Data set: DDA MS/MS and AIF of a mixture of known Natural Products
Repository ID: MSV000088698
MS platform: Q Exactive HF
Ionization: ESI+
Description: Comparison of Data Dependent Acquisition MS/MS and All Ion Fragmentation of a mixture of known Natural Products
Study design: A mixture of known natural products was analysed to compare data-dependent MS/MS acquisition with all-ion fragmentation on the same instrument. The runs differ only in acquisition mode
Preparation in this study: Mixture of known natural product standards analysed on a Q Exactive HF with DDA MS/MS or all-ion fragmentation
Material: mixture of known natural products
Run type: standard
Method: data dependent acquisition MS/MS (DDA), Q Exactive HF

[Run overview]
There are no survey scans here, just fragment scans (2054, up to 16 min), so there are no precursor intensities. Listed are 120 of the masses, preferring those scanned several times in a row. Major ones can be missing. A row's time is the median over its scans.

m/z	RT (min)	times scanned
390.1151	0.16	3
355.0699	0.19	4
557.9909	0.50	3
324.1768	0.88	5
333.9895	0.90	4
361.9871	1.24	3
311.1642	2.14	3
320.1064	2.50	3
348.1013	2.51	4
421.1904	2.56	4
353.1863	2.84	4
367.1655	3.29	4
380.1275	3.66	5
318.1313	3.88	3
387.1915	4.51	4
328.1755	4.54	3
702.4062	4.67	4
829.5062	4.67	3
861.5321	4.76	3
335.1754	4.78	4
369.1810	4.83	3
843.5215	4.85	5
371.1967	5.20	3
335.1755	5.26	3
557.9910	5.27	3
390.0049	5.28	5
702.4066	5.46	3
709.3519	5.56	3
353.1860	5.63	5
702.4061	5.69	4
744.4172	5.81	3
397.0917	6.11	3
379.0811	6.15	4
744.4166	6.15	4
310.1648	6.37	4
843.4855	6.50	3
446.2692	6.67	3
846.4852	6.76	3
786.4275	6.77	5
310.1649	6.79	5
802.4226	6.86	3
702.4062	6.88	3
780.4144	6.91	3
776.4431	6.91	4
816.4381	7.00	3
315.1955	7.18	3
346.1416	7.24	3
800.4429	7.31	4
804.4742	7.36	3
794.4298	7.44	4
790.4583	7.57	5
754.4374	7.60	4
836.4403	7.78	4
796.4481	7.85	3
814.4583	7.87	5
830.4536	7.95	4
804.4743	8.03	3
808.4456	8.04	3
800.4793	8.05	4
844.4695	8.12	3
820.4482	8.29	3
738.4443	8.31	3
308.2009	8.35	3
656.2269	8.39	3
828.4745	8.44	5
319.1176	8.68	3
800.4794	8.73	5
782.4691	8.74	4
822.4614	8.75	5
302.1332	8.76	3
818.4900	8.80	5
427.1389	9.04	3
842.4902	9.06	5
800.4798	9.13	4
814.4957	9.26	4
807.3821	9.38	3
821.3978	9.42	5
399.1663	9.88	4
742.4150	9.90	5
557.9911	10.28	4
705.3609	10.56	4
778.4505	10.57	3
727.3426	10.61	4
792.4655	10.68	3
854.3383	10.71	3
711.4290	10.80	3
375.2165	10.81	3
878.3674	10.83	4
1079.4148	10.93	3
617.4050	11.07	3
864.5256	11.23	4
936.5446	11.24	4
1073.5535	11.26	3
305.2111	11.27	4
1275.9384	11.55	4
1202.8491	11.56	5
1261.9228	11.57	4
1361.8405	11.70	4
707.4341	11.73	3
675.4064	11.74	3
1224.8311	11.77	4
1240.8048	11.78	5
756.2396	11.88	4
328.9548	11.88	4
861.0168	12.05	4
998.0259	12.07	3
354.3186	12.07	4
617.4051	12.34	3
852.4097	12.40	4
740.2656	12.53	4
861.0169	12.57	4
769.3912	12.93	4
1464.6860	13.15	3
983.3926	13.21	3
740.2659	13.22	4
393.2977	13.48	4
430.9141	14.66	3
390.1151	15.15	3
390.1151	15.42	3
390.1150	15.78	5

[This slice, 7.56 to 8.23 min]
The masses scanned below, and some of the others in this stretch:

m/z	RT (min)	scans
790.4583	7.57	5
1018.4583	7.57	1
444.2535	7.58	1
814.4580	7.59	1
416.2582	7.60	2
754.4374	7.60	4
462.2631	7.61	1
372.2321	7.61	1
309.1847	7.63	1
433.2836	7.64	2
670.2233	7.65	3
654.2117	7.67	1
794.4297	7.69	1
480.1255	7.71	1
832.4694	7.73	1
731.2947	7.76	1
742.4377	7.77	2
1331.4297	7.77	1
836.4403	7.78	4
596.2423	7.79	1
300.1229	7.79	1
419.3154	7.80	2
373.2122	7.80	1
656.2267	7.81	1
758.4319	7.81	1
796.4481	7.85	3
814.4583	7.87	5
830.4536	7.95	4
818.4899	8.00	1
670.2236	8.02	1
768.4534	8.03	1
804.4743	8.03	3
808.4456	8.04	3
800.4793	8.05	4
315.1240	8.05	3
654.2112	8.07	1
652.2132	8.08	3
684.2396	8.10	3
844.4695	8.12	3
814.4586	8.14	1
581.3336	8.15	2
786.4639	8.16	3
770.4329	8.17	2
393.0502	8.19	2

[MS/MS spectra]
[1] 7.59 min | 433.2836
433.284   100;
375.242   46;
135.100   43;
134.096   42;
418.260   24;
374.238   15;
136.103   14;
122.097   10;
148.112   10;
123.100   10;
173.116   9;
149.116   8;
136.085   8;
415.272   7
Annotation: Low-mass fragments fit 148.112 C10H14N+, 134.096 C9H12N+. No confident formula. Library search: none.

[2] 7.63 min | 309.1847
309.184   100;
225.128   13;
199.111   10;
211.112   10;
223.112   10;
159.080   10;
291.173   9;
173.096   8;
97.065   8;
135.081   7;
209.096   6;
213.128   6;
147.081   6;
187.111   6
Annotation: The ion is C21H25O2+.
Possible structures (probability): Gestrinone, C#CC1(O)CCC2C3CCC4=CC(=O)CCC4=C3C=CC21CC as [M+H]+: 0.28; C=C=CC1CC2(C)C(=O)CCC2C2CCC3=CC(=O)CCC3=C12 as [M+H]+: 0.13; CC12CC=C3C4=C(CCC3C1CCC21OCCC1=O)CC(=O)CC4 as [M+H-H2O]+: 0.05; none of these: 0.54
Fragment ions: 309.184 C21H25O2+ precursor; 225.128 C16H17O+; 223.112 C16H15O+; 213.128 C15H17O+; 211.112 C15H15O+; 209.096 C15H13O+; 199.111 C14H15O+; 187.111 C13H15O+; 173.096 C12H13O+; 159.080 C11H11O+; 147.081 C10H11O+; 135.081 C9H11O+; 97.065 C6H9O+

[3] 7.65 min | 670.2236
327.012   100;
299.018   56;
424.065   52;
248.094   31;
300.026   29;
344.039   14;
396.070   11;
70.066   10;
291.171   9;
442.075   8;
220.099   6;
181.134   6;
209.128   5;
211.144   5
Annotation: C32H41BrN5O6+; most likely C32H40BrN5O6 as [M+H]+. No structure assigned. Likely class: Ergoline and derivatives.
Possible structures for C32H40BrN5O6 [M+H]+ (probability): CC(C)CC1C(=O)N2CCCC2C2(O)OC(NC(=O)C3(O)C=C4c5cccc6[nH]c(Br)c(c56)CC4N(C)C3)(C(C)C)C(=O)N12: 0.22; CC(C)CC1C(=O)N2CCCC2C2(O)OC(NC(=O)C3C=C4c5cccc6[nH]c(Br)c(c56)CC4[N+](C)([O-])C3)(C(C)C)C(=O)N12: 0.15; CCC(C)C1C(=O)N2CCCC2C2(O)OC(NC(=O)C3(O)C=C4c5cccc6[nH]c(Br)c(c56)CC4N(C)C3)(C(C)C)C(=O)N12 (in silico): 0.06; none of these: 0.57
Fragment ions: 424.065 C21H19BrN3O2+; 396.070 C20H19BrN3O+; 344.039 C16H15BrN3O+; 327.012 C16H12BrN2O+; 291.171 C16H23N2O3+; 211.144 C11H19N2O2+; 209.128 C11H17N2O2+; 181.134 C10H17N2O+; 70.066 C4H8N+

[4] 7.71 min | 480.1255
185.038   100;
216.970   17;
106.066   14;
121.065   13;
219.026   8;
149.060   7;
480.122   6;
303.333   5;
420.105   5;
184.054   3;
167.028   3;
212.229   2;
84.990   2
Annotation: Low-mass fragments fit 121.065 C8H9O+, 106.066 C7H8N+. No confident formula. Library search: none.

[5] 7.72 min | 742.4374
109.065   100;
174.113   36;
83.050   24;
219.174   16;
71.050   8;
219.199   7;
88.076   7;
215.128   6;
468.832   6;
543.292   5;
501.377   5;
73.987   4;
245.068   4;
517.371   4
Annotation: C38H64NO13+; most likely C38H63NO13 as [M+H]+. No structure assigned. Likely class: Organooxygen compounds.
Possible structures for C38H63NO13 [M+H]+ (probability): CCCC(=O)OC1C(C)OC(OC2C(C)OC(OC3C(CC=O)CC(C)CC=CC=CCC(C)OC(=O)CC(O)C3O)C(O)C2N(C)C)CC1(C)O (in silico): 0.13; none of these: 0.87
Fragment ions: 219.174 C15H23O+; 215.128 C11H19O4+; 174.113 C8H16NO3+; 109.065 C7H9O+; 88.076 C4H10NO+; 83.050 C5H7O+; 73.987 CNO3+; 71.050 C4H7O+

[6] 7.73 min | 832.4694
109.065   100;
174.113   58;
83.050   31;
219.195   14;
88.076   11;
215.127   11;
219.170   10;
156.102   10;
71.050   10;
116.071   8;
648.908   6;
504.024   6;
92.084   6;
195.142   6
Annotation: C41H70NO16+; most likely C41H69NO16 as [M+H]+. No structure assigned. Likely class: Carboxylic acids and derivatives.
Fragment ions: 219.195 C12H27O3+; 215.127 C11H19O4+; 174.113 C8H16NO3+; 156.102 C8H14NO2+; 116.071 C5H10NO2+; 109.065 C7H9O+; 88.076 C4H10NO+; 83.050 C5H7O+; 71.050 C4H7O+

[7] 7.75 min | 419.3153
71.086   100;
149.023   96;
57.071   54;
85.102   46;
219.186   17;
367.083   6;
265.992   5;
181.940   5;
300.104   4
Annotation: C26H43O4+; most likely C26H42O4 as [M+H]+. No structure assigned. Likely class: Benzene and substituted derivatives.
Fragment ions: 149.023 C8H5O3+; 85.102 C6H13+; 71.086 C5H11+; 57.071 C4H9+

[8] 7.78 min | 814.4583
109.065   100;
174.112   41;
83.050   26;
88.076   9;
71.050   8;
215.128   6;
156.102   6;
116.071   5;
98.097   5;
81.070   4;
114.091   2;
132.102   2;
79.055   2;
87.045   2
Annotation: C41H68NO15+; most likely C41H67NO15 as [M+H]+. No structure assigned. Likely class: Carboxylic acids and derivatives.
Possible structures for C41H67NO15 [M+H]+ (probability): Leucomycin V, 3-acetate 4B-butanoate, CCCC(=O)OC1C(C)OC(OC2C(C)OC(OC3C(CC=O)CC(C)C(O)C=CC=CCC(C)OC(=O)CC(OC(C)=O)C3OC)C(O)C2N(C)C)CC1(C)O: 0.19; midecamycin, CCC(=O)OC1CC(=O)OC(C)CC=CC=CC(O)C(C)CC(CC=O)C(OC2OC(C)C(OC3CC(C)(O)C(OC(=O)CC)C(C)O3)C(N(C)C)C2O)C1OC: 0.13; CCCC(=O)OC1C(C)OC(OC2C(C)OC(OC3C(CC=O)CC(C)C(OC(C)=O)C=CC=CCC(C)OC(=O)CC(O)C3OC)C(O)C2N(C)C)CC1(C)O: 0.07; COC1C(OC(C)=O)CC(=O)OC(C)CC=CC=CC(O)C(C)CC(CC=O)C1OC1OC(C)C(OC2CC(C)(O)C(OC(=O)C(C)C)C(C)O2)C(N(C)C)C1O (in silico): 0.07; CCCC(=O)OC1(C)CC(OC2C(C)OC(OC3C(CC=O)CC(C)C(O)C=CC=CCC(C)OC(=O)CC(OC(C)=O)C3OC)C(O)C2N(C)C)OC(C)C1O: 0.06; none of these: 0.48
Fragment ions: 215.128 C11H19O4+; 174.112 C8H16NO3+; 156.102 C8H14NO2+; 116.071 C5H10NO2+; 109.065 C7H9O+; 98.097 C6H12N+; 88.076 C4H10NO+; 83.050 C5H7O+; 71.050 C4H7O+

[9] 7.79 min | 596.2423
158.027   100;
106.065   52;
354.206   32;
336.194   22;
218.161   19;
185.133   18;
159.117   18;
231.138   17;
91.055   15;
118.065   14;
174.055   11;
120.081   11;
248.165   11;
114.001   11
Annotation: Low-mass fragments fit 159.117 C12H15+, 120.081 C8H10N+, 118.065 C8H8N+, 106.065 C7H8N+, 91.055 C7H7+. Commonly read as 91.055 (benzyl or tropylium), though other structures fit. Formula candidates: C31H38N3O7S+ 0.24. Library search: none.

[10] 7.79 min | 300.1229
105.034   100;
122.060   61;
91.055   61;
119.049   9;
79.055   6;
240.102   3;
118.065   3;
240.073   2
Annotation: Level 2: C17H17NO4 | [M+H]+ | COC(=O)C(O)C(NC(=O)c1ccccc1)c1ccccc1.
Fragment ions: 240.102 C15H14NO2+; 122.060 C7H8NO+; 119.049 C8H7O+; 118.065 C8H8N+; 105.034 C7H5O+ benzoyl; 91.055 C7H7+ benzyl/tropylium; 79.055 C6H7+

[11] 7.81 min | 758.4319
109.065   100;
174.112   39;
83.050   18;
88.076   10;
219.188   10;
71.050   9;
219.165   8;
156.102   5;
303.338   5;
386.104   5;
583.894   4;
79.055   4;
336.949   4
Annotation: [M+H]+ of C38H63NO14; a weak lead is Leucomycin A7, CCC(=O)OC1C(C)OC(OC2C(C)OC(OC3C(CC=O)CC(C)C(O)C=CC=CCC(C)OC(=O)CC(O)C3OC)C(O)C2N(C)C)CC1(C)O or something close to it.
Possible structures for C38H63NO14 [M+H]+ (probability): Leucomycin A7, CCC(=O)OC1C(C)OC(OC2C(C)OC(OC3C(CC=O)CC(C)C(O)C=CC=CCC(C)OC(=O)CC(O)C3OC)C(O)C2N(C)C)CC1(C)O: 0.38; none of these: 0.62
Fragment ions: 386.104 C23H16NO5+; 174.112 C8H16NO3+; 156.102 C8H14NO2+; 109.065 C7H9O+; 88.076 C4H10NO+; 83.050 C5H7O+; 71.050 C4H7O+

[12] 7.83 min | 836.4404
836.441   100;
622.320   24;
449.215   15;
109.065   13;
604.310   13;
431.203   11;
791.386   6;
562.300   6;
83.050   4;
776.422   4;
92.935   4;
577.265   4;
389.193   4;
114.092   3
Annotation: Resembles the [M+Na]+ spectrum of josamycin (COC1C(OC(C)=O)CC(=O)OC(C)CC=CC=CC(O)C(C)CC(CC=O)C1OC1OC(C)C(OC2CC(C)(O)C(OC(=O)CC(C)C)C(C)O2)C(N(C)C)C1O, m/z 850.4559); the precursor differs by -CH2. (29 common, 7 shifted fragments) So [M+Na]+ of C41H67NO15. Suggests one CH2 fewer (demethylated form or lower homolog).
Fragment ions: 836.441 C41H67NNaO15+ precursor; 622.320 C30H49NNaO11+; 604.310 C30H47NNaO10+; 577.265 C30H41O11+; 449.215 C22H34NaO8+; 431.203 C22H32NaO7+; 389.193 C20H30NaO6+; 114.092 C6H12NO+; 109.065 C7H9O+; 83.050 C5H7O+

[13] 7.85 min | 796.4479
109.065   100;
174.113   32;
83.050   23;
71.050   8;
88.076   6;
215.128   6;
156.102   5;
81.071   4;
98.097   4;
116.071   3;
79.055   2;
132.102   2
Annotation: Comes out with scan 8, and the two masses fit one molecule, C41H67NO15, as [M+H]+ there and [M+H-H2O]+ here. So this ion is probably C41H66NO14+.
Fragment ions: 215.128 C11H19O4+; 174.113 C8H16NO3+; 156.102 C8H14NO2+; 109.065 C7H9O+; 88.076 C4H10NO+; 83.050 C5H7O+; 71.050 C4H7O+

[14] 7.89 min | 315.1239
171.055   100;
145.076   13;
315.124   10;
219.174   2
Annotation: Likely 1,3-di(quinolin-6-yl)urea, O=C(Nc1ccc2ncccc2c1)Nc1ccc2ncccc2c1 (C19H14N4O, [M+H]+). Likely class: Quinolines and derivatives.
Possible structures for C19H14N4O [M+H]+ (probability): 1,3-di(quinolin-6-yl)urea, O=C(Nc1ccc2ncccc2c1)Nc1ccc2ncccc2c1: 0.70; none of these: 0.30
Fragment ions: 315.124 C19H15N4O+ precursor; 171.055 C10H7N2O+; 145.076 C9H9N2+

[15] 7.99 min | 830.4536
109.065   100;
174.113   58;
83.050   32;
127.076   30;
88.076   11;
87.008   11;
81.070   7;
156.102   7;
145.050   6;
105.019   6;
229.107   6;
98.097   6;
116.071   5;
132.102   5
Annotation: The ion is C41H68NO16+.
Fragment ions: 229.107 C11H17O5+; 174.113 C8H16NO3+; 156.102 C8H14NO2+; 145.050 C6H9O4+; 132.102 C6H14NO2+; 127.076 C7H11O2+; 116.071 C5H10NO2+; 109.065 C7H9O+; 105.019 C3H5O4+; 98.097 C6H12N+; 88.076 C4H10NO+; 87.008 C3H3O3+; 83.050 C5H7O+; 81.070 C6H9+

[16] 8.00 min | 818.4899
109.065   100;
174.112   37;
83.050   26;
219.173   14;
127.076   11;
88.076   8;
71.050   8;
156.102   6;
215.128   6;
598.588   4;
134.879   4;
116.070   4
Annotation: C41H72NO15+; most likely C41H71NO15 as [M+H]+. No structure assigned. Likely class: Carboxylic acids and derivatives.
Fragment ions: 215.128 C11H19O4+; 174.112 C8H16NO3+; 156.102 C8H14NO2+; 127.076 C7H11O2+; 109.065 C7H9O+; 88.076 C4H10NO+; 83.050 C5H7O+; 71.050 C4H7O+

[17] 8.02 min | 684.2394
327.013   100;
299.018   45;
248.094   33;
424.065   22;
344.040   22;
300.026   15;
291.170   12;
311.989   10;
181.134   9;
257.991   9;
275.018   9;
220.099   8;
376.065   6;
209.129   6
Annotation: C33H43BrN5O6+; most likely C33H42BrN5O6 as [M+H]+. No structure assigned.
Fragment ions: 424.065 C21H19BrN3O2+; 376.065 C17H19BrN3O2+; 344.040 C16H15BrN3O+; 327.013 C16H12BrN2O+; 311.989 C13H7BrN5+; 299.018 C15H12BrN2+; 291.170 C16H23N2O3+; 275.018 C13H12BrN2+; 248.094 C16H12N2O+•; 209.129 C11H17N2O2+; 181.134 C10H17N2O+

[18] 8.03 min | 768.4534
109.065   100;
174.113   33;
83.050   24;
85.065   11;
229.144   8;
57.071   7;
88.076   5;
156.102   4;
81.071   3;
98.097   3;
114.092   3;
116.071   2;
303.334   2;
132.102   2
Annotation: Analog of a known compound (COC1C(O)CC(=O)OC(C)C=CC=CCC(=O)C(C)CC(CC=O)C1OC1OC(C)C(OC2CC(C)(O)C(OC(=O)CC(C)C)C(C)O2)C(N(C)C)C1O); mass difference -15.9949, -O. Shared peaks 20, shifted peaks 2. Ion C40H66NO13+, neutral C40H65NO13. Probably one oxygen fewer (a deoxy form); the site is not known.
Fragment ions: 229.144 C12H21O4+; 174.113 C8H16NO3+; 156.102 C8H14NO2+; 132.102 C6H14NO2+; 116.071 C5H10NO2+; 114.092 C6H12NO+; 109.065 C7H9O+; 98.097 C6H12N+; 88.076 C4H10NO+; 85.065 C5H9O+; 83.050 C5H7O+; 81.071 C6H9+; 57.071 C4H9+

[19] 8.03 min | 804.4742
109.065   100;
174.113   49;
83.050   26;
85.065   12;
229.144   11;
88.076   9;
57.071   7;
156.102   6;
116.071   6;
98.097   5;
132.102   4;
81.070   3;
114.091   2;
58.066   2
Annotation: The ion is C40H70NO15+.
Fragment ions: 229.144 C12H21O4+; 174.113 C8H16NO3+; 156.102 C8H14NO2+; 116.071 C5H10NO2+; 109.065 C7H9O+; 98.097 C6H12N+; 88.076 C4H10NO+; 85.065 C5H9O+; 83.050 C5H7O+; 57.071 C4H9+

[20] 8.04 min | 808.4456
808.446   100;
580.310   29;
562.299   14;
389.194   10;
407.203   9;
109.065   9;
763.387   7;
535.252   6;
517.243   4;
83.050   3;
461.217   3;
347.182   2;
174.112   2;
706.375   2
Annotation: Likely Turimycin H-5, COC1C(O)CC(=O)OC(C)CC=CC=CC(O)C(C)CC(CC=O)C1OC1OC(C)C(OC2CC(C)(O)C(OC(=O)CC(C)C)C(C)O2)C(N(C)C)C1O (C40H67NO14, [M+Na]+).
Possible structures for C40H67NO14 [M+Na]+ (probability): Turimycin H-5, COC1C(O)CC(=O)OC(C)CC=CC=CC(O)C(C)CC(CC=O)C1OC1OC(C)C(OC2CC(C)(O)C(OC(=O)CC(C)C)C(C)O2)C(N(C)C)C1O: 0.75; CCCCC(=O)OC1C(C)OC(OC2C(C)OC(OC3C(CC=O)CC(C)C(O)C=CC=CCC(C)OC(=O)CC(O)C3OC)C(O)C2N(C)C)CC1(C)O: 0.06; none of these: 0.19
Fragment ions: 808.446 C40H67NNaO14+ precursor; 763.387 C38H60NaO14+; 580.310 C28H47NNaO10+; 562.299 C28H45NNaO9+; 535.252 C26H40NaO10+; 461.217 C25H33O8+; 389.194 C20H30NaO6+; 174.112 C8H16NO3+; 109.065 C7H9O+; 83.050 C5H7O+

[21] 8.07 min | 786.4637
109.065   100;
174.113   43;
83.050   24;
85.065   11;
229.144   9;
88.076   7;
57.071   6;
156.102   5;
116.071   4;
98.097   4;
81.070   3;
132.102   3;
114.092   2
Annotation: Level 2: Turimycin H-5 | C40H67NO14 | [M+H]+ | COC1C(O)CC(=O)OC(C)CC=CC=CC(O)C(C)CC(CC=O)C1OC1OC(C)C(OC2CC(C)(O)C(OC(=O)CC(C)C)C(C)O2)C(N(C)C)C1O Isomers are not excluded.
Fragment ions: 229.144 C12H21O4+; 174.113 C8H16NO3+; 156.102 C8H14NO2+; 132.102 C6H14NO2+; 116.071 C5H10NO2+; 114.092 C6H12NO+; 109.065 C7H9O+; 98.097 C6H12N+; 88.076 C4H10NO+; 85.065 C5H9O+; 83.050 C5H7O+; 81.070 C6H9+; 57.071 C4H9+

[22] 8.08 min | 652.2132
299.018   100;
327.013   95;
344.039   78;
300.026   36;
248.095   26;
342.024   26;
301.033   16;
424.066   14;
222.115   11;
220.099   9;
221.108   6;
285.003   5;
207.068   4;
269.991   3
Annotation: C32H39BrN5O5+; most likely C32H38BrN5O5 as [M+H]+. No structure assigned.
Possible structures for C32H38BrN5O5 [M+H]+ (probability): CC(C)CC1C(=O)N2CCCC2C2(O)OC(NC(=O)C3=CN(C)C4Cc5c(Br)[nH]c6cccc(c56)C4=C3)(C(C)C)C(=O)N12 (in silico): 0.07; CCC(C)C1C(=O)N2CCCC2C2(O)OC(NC(=O)C3=CN(C)C4Cc5c(Br)[nH]c6cccc(c56)C4=C3)(C(C)C)C(=O)N12 (in silico): 0.03; none of these: 0.90
Fragment ions: 424.066 C21H19BrN3O2+; 344.039 C16H15BrN3O+; 342.024 C16H13BrN3O+; 327.013 C16H12BrN2O+; 301.033 C15H14BrN2+; 300.026 C15H13BrN2+•; 299.018 C15H12BrN2+; 285.003 C14H10BrN2+; 248.095 C16H12N2O+•; 222.115 C15H14N2+•; 221.108 C15H13N2+

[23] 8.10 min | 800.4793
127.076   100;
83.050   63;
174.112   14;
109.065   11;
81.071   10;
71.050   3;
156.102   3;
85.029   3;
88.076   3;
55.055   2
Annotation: C41H70NO14+; most likely C41H69NO14 as [M+H]+. No structure assigned.
Possible structures for C41H69NO14 [M+H]+ (probability): Leucomycin A13, CCCCCC(=O)OC1C(C)OC(OC2C(C)OC(OC3C(CC=O)CC(C)C(O)C=CC=CCC(C)OC(=O)CC(O)C3OC)C(O)C2N(C)C)CC1(C)O: 0.19; CCC(=O)OC1CC(=O)OC(C)CC=CC=CC(O)C(C)CC(CC)C(OC2OC(C)C(OC3CC(C)(O)C(OC(=O)CC)C(C)O3)C(N(C)C)C2O)C1OC: 0.06; CCCCCC(=O)OC1(C)CC(OC2C(C)OC(OC3C(CC=O)CC(C)C(O)C=CC=CCC(C)OC(=O)CC(O)C3OC)C(O)C2N(C)C)OC(C)C1O: 0.03; none of these: 0.72
Fragment ions: 174.112 C8H16NO3+; 127.076 C7H11O2+; 109.065 C7H9O+; 83.050 C5H7O+; 81.071 C6H9+

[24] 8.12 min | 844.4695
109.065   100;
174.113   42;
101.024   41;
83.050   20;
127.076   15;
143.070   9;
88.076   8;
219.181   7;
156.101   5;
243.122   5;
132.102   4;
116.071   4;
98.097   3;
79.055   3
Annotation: The ion is C42H70NO16+. Likely class: Carboxylic acids and derivatives.
Fragment ions: 243.122 C12H19O5+; 174.113 C8H16NO3+; 156.101 C8H14NO2+; 143.070 C7H11O3+; 127.076 C7H11O2+; 109.065 C7H9O+; 101.024 C4H5O3+; 88.076 C4H10NO+; 83.050 C5H7O+

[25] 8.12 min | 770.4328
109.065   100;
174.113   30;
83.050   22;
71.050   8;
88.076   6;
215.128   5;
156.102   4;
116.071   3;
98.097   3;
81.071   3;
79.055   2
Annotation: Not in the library, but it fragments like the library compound (COC1C(O)CC(=O)OC(C)C=CC=CCC(=O)C(C)CC(CC=O)C1OC1OC(C)C(OC2CC(C)(O)C(OC(=O)CC(C)C)C(C)O2)C(N(C)C)C1O) offset by -14.0157 = -CH2. 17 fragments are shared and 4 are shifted. So [M+H]+ of C39H63NO14. Likely change: one CH2 fewer (demethylated form or lower homolog).
Fragment ions: 215.128 C11H19O4+; 174.113 C8H16NO3+; 156.102 C8H14NO2+; 116.071 C5H10NO2+; 109.065 C7H9O+; 98.097 C6H12N+; 88.076 C4H10NO+; 83.050 C5H7O+; 81.071 C6H9+; 79.055 C6H7+; 71.050 C4H7O+

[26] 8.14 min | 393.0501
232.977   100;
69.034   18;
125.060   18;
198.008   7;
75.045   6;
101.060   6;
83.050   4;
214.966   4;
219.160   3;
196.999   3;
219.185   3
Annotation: C16H19Cl2O7+; most likely C16H18Cl2O7 as [M+H]+. No structure assigned.
Possible structures for C16H20Cl2O8 [M+H-H2O]+ (probability): CCc1c(Cl)c(O)c(Cl)c(O)c1C(=O)OC1C(C)OC(O)C(OC)C1O: 0.09; CCc1c(Cl)c(O)c(Cl)c(O)c1C(=O)OC1C(O)C(C)OC(O)C1OC: 0.05; none of these: 0.86
Fragment ions: 232.977 C9H7Cl2O3+; 214.966 C9H5Cl2O2+; 125.060 C7H9O2+; 101.060 C5H9O2+; 83.050 C5H7O+; 75.045 C3H7O2+; 69.034 C4H5O+

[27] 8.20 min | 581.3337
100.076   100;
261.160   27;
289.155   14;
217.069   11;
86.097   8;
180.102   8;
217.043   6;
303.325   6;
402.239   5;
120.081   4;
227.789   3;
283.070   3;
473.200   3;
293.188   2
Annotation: [M+H]+ of C32H44N4O6; probably COC(=O)C(Cc1ccccc1)NC(=O)C(CC(C)C)NC(=O)C(CCc1ccccc1)NC(=O)CN1CCOCC1 or a near isomer. Likely class: Carboxylic acids and derivatives.
Fragment ions: 402.239 C22H32N3O4+; 289.155 C16H21N2O3+; 261.160 C15H21N2O2+; 180.102 C10H14NO2+; 100.076 C5H10NO+; 86.097 C5H12N+

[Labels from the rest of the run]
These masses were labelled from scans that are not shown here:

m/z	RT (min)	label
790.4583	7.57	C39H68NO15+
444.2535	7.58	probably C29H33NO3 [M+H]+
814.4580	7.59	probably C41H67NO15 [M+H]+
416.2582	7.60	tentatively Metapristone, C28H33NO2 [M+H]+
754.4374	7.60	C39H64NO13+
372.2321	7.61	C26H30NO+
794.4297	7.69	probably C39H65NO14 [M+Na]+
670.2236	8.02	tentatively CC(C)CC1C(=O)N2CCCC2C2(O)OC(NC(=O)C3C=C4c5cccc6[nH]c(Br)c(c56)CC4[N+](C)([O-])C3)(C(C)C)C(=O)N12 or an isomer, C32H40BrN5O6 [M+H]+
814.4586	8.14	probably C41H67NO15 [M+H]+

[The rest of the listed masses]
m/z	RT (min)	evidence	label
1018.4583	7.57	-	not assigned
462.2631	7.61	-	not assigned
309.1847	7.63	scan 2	C21H25O2+
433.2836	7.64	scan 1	not assigned
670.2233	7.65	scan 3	probably C32H40BrN5O6 [M+H]+
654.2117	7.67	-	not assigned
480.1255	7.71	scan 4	not assigned
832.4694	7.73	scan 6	probably C41H69NO16 [M+H]+
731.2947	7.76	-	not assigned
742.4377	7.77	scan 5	probably C38H63NO13 [M+H]+
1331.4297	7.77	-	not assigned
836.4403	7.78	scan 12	probably C41H67NO15 [M+Na]+
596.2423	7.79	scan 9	not assigned
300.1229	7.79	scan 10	putatively COC(=O)C(O)C(NC(=O)c1ccccc1)c1ccccc1, C17H17NO4 [M+H]+
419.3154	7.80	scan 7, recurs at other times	probably C26H42O4 [M+H]+ (perhaps background, or a peak's tail)
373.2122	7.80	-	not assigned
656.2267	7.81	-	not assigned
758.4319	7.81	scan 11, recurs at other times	tentatively Leucomycin A7 or an isomer, C38H63NO14 [M+H]+ (perhaps background, or a peak's tail)
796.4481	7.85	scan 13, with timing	probably [M+H-H2O]+ of the molecule that gives 814.4583 (C41H67NO15)
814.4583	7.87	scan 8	probably C41H67NO15 [M+H]+
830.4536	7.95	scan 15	C41H68NO16+
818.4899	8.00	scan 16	probably C41H71NO15 [M+H]+
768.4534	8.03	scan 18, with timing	probably [M+H-H2O]+ of the molecule that gives 808.4456 (likely Turimycin H-5)
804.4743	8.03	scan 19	C40H70NO15+
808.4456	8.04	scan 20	likely Turimycin H-5, C40H67NO14 [M+Na]+
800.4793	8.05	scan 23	probably C41H69NO14 [M+H]+
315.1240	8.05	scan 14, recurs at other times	likely 1,3-di(quinolin-6-yl)urea, C19H14N4O [M+H]+ (perhaps background, or a peak's tail)
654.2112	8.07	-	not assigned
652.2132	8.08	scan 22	probably C32H38BrN5O5 [M+H]+
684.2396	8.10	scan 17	probably C33H42BrN5O6 [M+H]+
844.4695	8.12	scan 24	C42H70NO16+
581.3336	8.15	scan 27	likely COC(=O)C(Cc1ccccc1)NC(=O)C(CC(C)C)NC(=O)C(CCc1ccccc1)NC(=O)CN1CCOCC1 or an isomer, C32H44N4O6 [M+H]+
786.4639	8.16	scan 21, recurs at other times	putatively Turimycin H-5, C40H67NO14 [M+H]+ (perhaps background, or a peak's tail)
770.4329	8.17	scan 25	probably C39H63NO14 [M+H]+
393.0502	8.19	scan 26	probably C16H18Cl2O7 [M+H]+

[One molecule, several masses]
- At 7.87 min, 2 masses probably come from one molecule, C41H67NO15: 814.4583 [M+H]+ and 796.4481 [M+H-H2O]+.
- At 8.04 min, 2 masses probably come from one molecule, likely Turimycin H-5 (C40H67NO14): 808.4456 [M+Na]+ and 768.4534 [M+H-H2O]+.